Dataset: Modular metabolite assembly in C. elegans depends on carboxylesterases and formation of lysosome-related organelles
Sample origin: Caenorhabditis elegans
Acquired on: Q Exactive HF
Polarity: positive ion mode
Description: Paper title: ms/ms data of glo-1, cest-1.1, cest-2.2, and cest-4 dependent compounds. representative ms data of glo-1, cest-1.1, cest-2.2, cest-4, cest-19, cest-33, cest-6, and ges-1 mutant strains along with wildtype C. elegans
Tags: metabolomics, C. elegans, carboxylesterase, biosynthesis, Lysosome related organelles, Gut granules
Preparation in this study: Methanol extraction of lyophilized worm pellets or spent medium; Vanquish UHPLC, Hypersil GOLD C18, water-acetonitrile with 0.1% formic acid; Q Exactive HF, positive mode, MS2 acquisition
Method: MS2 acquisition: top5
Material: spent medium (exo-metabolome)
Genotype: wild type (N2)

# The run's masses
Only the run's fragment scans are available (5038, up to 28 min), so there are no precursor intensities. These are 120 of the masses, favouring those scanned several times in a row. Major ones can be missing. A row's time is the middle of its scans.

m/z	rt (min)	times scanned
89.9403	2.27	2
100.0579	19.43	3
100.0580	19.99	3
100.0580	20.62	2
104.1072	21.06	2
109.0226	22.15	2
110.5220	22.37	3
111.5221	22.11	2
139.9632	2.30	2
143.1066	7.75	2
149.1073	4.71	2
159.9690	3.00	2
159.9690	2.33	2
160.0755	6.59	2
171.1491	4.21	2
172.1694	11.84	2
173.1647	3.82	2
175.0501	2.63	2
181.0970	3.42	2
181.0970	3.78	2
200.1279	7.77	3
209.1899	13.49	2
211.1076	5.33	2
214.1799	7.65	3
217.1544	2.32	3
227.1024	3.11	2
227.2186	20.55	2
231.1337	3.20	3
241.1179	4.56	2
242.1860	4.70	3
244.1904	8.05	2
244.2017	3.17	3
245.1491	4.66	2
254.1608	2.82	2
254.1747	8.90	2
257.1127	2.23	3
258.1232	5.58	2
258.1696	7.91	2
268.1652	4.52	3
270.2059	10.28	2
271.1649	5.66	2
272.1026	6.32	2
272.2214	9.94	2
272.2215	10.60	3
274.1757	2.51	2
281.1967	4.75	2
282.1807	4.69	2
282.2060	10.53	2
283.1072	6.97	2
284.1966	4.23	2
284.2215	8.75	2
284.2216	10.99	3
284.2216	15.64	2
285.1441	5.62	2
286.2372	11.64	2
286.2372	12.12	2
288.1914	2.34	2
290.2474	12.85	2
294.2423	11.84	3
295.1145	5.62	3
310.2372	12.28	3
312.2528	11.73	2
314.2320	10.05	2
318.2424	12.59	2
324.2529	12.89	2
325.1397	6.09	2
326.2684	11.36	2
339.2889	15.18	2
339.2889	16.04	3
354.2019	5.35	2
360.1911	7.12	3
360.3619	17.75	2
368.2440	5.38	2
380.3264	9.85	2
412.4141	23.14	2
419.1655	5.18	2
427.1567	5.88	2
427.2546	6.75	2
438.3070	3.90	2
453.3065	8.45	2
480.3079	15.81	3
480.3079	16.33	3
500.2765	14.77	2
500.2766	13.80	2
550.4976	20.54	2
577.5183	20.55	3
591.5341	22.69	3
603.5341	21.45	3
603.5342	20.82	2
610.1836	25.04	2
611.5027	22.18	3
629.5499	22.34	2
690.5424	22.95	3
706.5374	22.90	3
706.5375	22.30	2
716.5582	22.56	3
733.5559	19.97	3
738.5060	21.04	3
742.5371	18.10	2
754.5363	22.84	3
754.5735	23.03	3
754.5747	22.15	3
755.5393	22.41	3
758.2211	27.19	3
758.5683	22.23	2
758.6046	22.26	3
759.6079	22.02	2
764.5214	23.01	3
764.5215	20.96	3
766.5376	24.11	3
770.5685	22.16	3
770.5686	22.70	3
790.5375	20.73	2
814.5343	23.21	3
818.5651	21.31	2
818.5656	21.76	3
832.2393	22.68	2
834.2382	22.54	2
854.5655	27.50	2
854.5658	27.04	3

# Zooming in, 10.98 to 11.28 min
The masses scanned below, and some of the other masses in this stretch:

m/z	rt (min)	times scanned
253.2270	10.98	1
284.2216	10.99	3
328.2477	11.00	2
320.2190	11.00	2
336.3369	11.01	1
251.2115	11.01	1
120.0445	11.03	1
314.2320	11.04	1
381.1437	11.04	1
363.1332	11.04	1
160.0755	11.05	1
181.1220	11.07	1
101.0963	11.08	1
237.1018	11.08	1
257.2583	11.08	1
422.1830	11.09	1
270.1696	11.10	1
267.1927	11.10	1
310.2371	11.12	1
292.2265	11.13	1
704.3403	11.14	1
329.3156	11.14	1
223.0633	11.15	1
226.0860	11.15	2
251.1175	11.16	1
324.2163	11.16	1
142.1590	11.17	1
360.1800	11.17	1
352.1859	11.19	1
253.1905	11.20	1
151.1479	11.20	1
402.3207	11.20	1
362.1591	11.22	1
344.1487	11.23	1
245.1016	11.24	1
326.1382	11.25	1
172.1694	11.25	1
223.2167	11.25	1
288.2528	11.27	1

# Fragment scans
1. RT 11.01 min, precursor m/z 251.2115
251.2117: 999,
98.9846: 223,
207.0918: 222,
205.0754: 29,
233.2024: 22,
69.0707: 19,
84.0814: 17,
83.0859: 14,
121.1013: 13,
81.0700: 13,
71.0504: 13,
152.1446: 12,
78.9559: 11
Small ions: 121.1013 C9H13+, 84.0814 C5H10N+, 83.0859 C6H11+, 81.0700 C6H9+.

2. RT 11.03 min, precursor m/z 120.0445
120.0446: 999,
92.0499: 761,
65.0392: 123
Ion formula C7H6NO+; adduct and structure open. Possibly formed in the source. (p = 1.00)

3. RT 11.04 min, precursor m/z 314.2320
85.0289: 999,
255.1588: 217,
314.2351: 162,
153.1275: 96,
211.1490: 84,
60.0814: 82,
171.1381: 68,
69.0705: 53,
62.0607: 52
Lipid: CAR 10:1 (C17H31NO4, [M+H]+).

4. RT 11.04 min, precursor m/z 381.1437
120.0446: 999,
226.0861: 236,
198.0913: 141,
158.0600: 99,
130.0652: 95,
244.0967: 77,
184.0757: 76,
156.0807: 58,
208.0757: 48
Small ions: 158.0600 C10H8NO+, 156.0807 C11H10N+, 130.0652 C9H8N+.

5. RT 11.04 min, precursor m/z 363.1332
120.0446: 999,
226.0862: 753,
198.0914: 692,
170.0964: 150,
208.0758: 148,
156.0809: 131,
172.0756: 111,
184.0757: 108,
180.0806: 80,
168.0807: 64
Small ions: 170.0964 C12H12N+, 156.0809 C11H10N+. Tentative formulas, best first: C13H23N4O6S+, score 0.26.

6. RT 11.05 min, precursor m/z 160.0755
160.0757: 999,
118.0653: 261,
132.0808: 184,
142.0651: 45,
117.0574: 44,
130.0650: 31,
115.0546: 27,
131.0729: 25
[M+H]+ of Indole-3-acetaldehyde (C10H9NO); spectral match. O=CCc1c[nH]c2ccccc12

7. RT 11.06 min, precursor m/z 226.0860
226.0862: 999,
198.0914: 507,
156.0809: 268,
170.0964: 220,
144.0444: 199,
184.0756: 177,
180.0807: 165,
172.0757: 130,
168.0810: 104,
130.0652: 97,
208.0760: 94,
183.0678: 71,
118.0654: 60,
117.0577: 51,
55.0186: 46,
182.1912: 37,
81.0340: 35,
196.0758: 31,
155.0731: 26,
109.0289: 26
Precursor ion composition C14H12NO2+; no structure assigned.

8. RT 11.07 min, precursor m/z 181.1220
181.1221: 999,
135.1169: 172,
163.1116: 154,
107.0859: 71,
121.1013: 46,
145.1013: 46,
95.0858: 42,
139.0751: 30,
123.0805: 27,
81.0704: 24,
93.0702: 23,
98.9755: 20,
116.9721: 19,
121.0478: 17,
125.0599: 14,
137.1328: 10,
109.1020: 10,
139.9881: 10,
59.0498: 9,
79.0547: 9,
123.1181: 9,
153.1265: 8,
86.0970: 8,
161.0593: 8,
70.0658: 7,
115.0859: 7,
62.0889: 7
Precursor loses H2O to 163.1116, 2 H2O to 145.1013, CH2O2 to 135.1169, C2H4O2 to 121.1013. [M+H]+ of C11H16O2; probably Dihydroactinidiolide, CC1(C)CCCC2(C)OC(=O)C=C12 or a near isomer. (p = 0.77).
Chance of each structure for C11H16O2 [M+H]+:
  Dihydroactinidiolide, CC1(C)CCCC2(C)OC(=O)C=C12: 41%
  none of these: 59%

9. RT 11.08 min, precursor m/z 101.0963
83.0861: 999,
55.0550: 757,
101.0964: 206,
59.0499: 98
Precursor loses H2O to 83.0861, C2H6O to 55.0550. C6H13O+; most likely C6H12O as [M+H]+. No structure assigned. (p = 0.74)

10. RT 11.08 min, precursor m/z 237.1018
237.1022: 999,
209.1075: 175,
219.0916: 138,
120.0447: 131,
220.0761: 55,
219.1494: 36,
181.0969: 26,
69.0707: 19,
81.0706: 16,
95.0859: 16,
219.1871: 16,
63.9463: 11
C15H13N2O+; most likely C15H12N2O as [M+H]+. No structure assigned. (p = 0.93).
Chance of each structure for C15H12N2O [M+H]+:
  C#Cc1ccccc1NC(=O)c1ccc(N)cc1 (in silico): 21%
  5,5a,10,10a-tetrahydroindolo[3,2-b]quinolin-11-one, O=C1c2ccccc2NC2c3ccccc3NC12: 3%
  none of these: 76%

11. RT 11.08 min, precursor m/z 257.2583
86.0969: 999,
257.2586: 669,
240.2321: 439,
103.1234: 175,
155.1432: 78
Level 2: C15H32N2O | [M+H]+ | CCCCCCCCCC(=O)NCCCCCN

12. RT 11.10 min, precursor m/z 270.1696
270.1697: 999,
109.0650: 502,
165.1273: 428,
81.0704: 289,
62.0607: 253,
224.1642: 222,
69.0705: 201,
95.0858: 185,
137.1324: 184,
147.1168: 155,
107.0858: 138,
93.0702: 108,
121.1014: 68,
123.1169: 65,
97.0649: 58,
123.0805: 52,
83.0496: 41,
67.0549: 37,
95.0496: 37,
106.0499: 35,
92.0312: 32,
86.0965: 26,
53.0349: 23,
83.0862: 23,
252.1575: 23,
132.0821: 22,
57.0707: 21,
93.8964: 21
Ion formula C14H24NO4+; adduct and structure open. (p = 1.00)

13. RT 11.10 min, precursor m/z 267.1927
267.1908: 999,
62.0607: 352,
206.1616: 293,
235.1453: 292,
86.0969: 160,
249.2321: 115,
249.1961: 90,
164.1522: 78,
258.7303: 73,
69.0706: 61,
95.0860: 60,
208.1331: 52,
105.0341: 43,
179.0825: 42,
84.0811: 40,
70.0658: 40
Small ions: 86.0969 C5H12N+, 69.0706 C5H9+, 62.0607 C2H8NO+.

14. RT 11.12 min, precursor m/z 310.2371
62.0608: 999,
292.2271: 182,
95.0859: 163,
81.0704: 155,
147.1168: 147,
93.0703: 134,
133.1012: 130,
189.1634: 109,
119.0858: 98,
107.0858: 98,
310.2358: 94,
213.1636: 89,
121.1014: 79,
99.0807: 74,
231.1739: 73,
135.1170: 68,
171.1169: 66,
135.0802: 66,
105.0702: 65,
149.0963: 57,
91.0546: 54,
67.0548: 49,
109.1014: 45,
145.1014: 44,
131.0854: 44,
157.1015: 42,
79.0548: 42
Ion formula C18H32NO3+; adduct and structure open. (p = 0.99)

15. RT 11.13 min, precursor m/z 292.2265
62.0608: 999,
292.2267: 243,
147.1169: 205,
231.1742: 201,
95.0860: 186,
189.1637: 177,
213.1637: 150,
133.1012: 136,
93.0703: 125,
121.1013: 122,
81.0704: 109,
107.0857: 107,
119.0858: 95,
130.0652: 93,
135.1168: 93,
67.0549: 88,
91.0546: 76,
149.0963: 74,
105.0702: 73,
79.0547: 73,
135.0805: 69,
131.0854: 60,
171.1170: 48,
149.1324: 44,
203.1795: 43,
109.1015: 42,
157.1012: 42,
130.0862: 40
NAE 16:4, C18H29NO2, [M+H]+; N-acylethanolamine by its class-specific fragments.

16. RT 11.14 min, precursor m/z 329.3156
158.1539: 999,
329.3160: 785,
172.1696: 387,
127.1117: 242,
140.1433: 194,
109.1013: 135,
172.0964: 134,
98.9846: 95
C19H41N2O2+; most likely C19H40N2O2 as [M+H]+. No structure assigned. (p = 0.71)

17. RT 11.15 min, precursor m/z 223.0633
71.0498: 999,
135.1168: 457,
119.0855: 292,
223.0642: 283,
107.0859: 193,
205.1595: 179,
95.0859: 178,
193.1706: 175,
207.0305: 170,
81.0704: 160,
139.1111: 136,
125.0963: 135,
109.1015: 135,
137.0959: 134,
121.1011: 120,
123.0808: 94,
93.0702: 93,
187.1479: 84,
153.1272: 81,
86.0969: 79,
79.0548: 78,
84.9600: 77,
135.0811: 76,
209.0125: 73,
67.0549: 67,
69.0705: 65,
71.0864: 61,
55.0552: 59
Small ions: 119.0855 C9H11+, 107.0859 C8H11+, 95.0859 C7H11+, 81.0704 C6H9+, 71.0498 C4H7O+.

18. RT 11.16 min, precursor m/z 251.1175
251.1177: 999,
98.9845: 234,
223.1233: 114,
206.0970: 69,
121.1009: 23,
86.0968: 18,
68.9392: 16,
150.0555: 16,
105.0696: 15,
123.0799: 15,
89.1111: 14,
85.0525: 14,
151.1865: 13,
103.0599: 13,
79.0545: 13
Precursor loses CO to 223.1233, CH3NO to 206.0970. Small ions: 86.0968 C5H12N+, 79.0545 C6H7+.

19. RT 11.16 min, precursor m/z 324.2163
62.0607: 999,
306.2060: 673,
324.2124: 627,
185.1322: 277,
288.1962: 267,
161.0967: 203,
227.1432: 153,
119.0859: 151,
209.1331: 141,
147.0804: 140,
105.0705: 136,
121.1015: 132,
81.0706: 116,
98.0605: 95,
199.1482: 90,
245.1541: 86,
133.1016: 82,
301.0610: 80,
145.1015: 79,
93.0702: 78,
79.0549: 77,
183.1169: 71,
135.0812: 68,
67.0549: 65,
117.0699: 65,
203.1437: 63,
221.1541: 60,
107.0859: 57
Precursor loses H2O to 306.2060, 2 H2O to 288.1962. Small ions: 147.0804 C10H11O+, 121.1015 C9H13+, 119.0859 C9H11+, 105.0705 C8H9+, 62.0607 C2H8NO+.

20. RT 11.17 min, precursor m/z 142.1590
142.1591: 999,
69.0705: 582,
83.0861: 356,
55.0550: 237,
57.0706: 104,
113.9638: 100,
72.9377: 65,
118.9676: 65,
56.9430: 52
Ion formula C9H20N+; adduct and structure open. (p = 1.00)

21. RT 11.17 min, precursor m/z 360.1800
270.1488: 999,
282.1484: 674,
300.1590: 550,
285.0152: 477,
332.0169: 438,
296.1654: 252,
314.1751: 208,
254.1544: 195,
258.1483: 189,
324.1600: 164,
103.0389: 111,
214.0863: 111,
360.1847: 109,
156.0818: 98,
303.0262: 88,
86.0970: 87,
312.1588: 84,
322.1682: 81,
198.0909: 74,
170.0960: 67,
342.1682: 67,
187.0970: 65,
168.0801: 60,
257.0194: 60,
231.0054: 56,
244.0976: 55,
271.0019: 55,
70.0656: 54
Precursor loses 2 H2O to 324.1600, CH2O2 to 314.1751, C2H4O2 to 300.1590, CH2O2 + H2O to 296.1654. C20H26NO5+; most likely C20H25NO5 as [M+H]+. No structure assigned.

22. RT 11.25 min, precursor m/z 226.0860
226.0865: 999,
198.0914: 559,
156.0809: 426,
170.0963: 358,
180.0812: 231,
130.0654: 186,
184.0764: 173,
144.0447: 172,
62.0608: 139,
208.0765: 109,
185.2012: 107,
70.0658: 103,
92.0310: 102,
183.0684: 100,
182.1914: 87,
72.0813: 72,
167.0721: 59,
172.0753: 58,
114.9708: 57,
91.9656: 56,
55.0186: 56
Precursor loses H2O to 208.0765, CO to 198.0914, C2H2O to 184.0764, CH2O2 to 180.0812. Small ions: 156.0809 C11H10N+, 130.0654 C9H8N+, 72.0813 C4H10N+, 70.0658 C4H8N+.

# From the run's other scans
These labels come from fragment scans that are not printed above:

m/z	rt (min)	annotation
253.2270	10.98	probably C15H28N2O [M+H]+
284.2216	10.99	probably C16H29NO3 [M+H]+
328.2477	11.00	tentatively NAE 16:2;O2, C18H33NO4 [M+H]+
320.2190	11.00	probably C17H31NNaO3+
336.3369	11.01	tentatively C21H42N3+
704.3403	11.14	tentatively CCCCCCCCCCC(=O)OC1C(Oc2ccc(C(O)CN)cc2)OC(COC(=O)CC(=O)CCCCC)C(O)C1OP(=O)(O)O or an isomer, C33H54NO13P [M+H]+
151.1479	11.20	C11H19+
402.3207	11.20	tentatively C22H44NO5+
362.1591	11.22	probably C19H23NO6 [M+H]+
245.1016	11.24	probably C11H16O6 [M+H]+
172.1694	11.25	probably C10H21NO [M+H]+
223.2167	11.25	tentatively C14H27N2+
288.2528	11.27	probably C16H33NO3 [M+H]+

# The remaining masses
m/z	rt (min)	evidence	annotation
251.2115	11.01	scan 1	unknown
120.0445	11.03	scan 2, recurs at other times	C7H6NO+ (perhaps background, or a peak's tail)
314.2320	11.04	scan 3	CAR 10:1, C17H31NO4 [M+H]+
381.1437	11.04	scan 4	unknown
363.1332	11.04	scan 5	unknown
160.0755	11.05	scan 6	putatively Indole-3-acetaldehyde, C10H9NO [M+H]+
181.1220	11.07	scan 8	likely Dihydroactinidiolide or an isomer, C11H16O2 [M+H]+
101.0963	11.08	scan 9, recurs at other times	probably C6H12O [M+H]+ (perhaps background, or a peak's tail)
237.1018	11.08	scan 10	probably C15H12N2O [M+H]+
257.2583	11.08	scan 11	putatively CCCCCCCCCC(=O)NCCCCCN, C15H32N2O [M+H]+
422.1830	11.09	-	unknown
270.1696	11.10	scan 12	C14H24NO4+
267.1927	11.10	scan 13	unknown
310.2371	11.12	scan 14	C18H32NO3+
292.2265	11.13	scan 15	NAE 16:4, C18H29NO2 [M+H]+
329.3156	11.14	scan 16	probably C19H40N2O2 [M+H]+
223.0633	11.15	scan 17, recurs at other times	unknown (perhaps background, or a peak's tail)
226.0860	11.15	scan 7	C14H12NO2+
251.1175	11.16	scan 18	unknown
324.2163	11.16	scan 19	unknown
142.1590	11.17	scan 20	C9H20N+
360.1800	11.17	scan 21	probably C20H25NO5 [M+H]+
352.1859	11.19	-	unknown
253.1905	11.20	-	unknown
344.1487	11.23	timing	probably [M+H-H2O]+ of the molecule that gives 362.1591 (C19H23NO6)
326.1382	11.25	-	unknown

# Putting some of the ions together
- At 11.22 min, 2 masses probably come from one molecule, C19H23NO6: 362.1591 [M+H]+ and 344.1487 [M+H-H2O]+.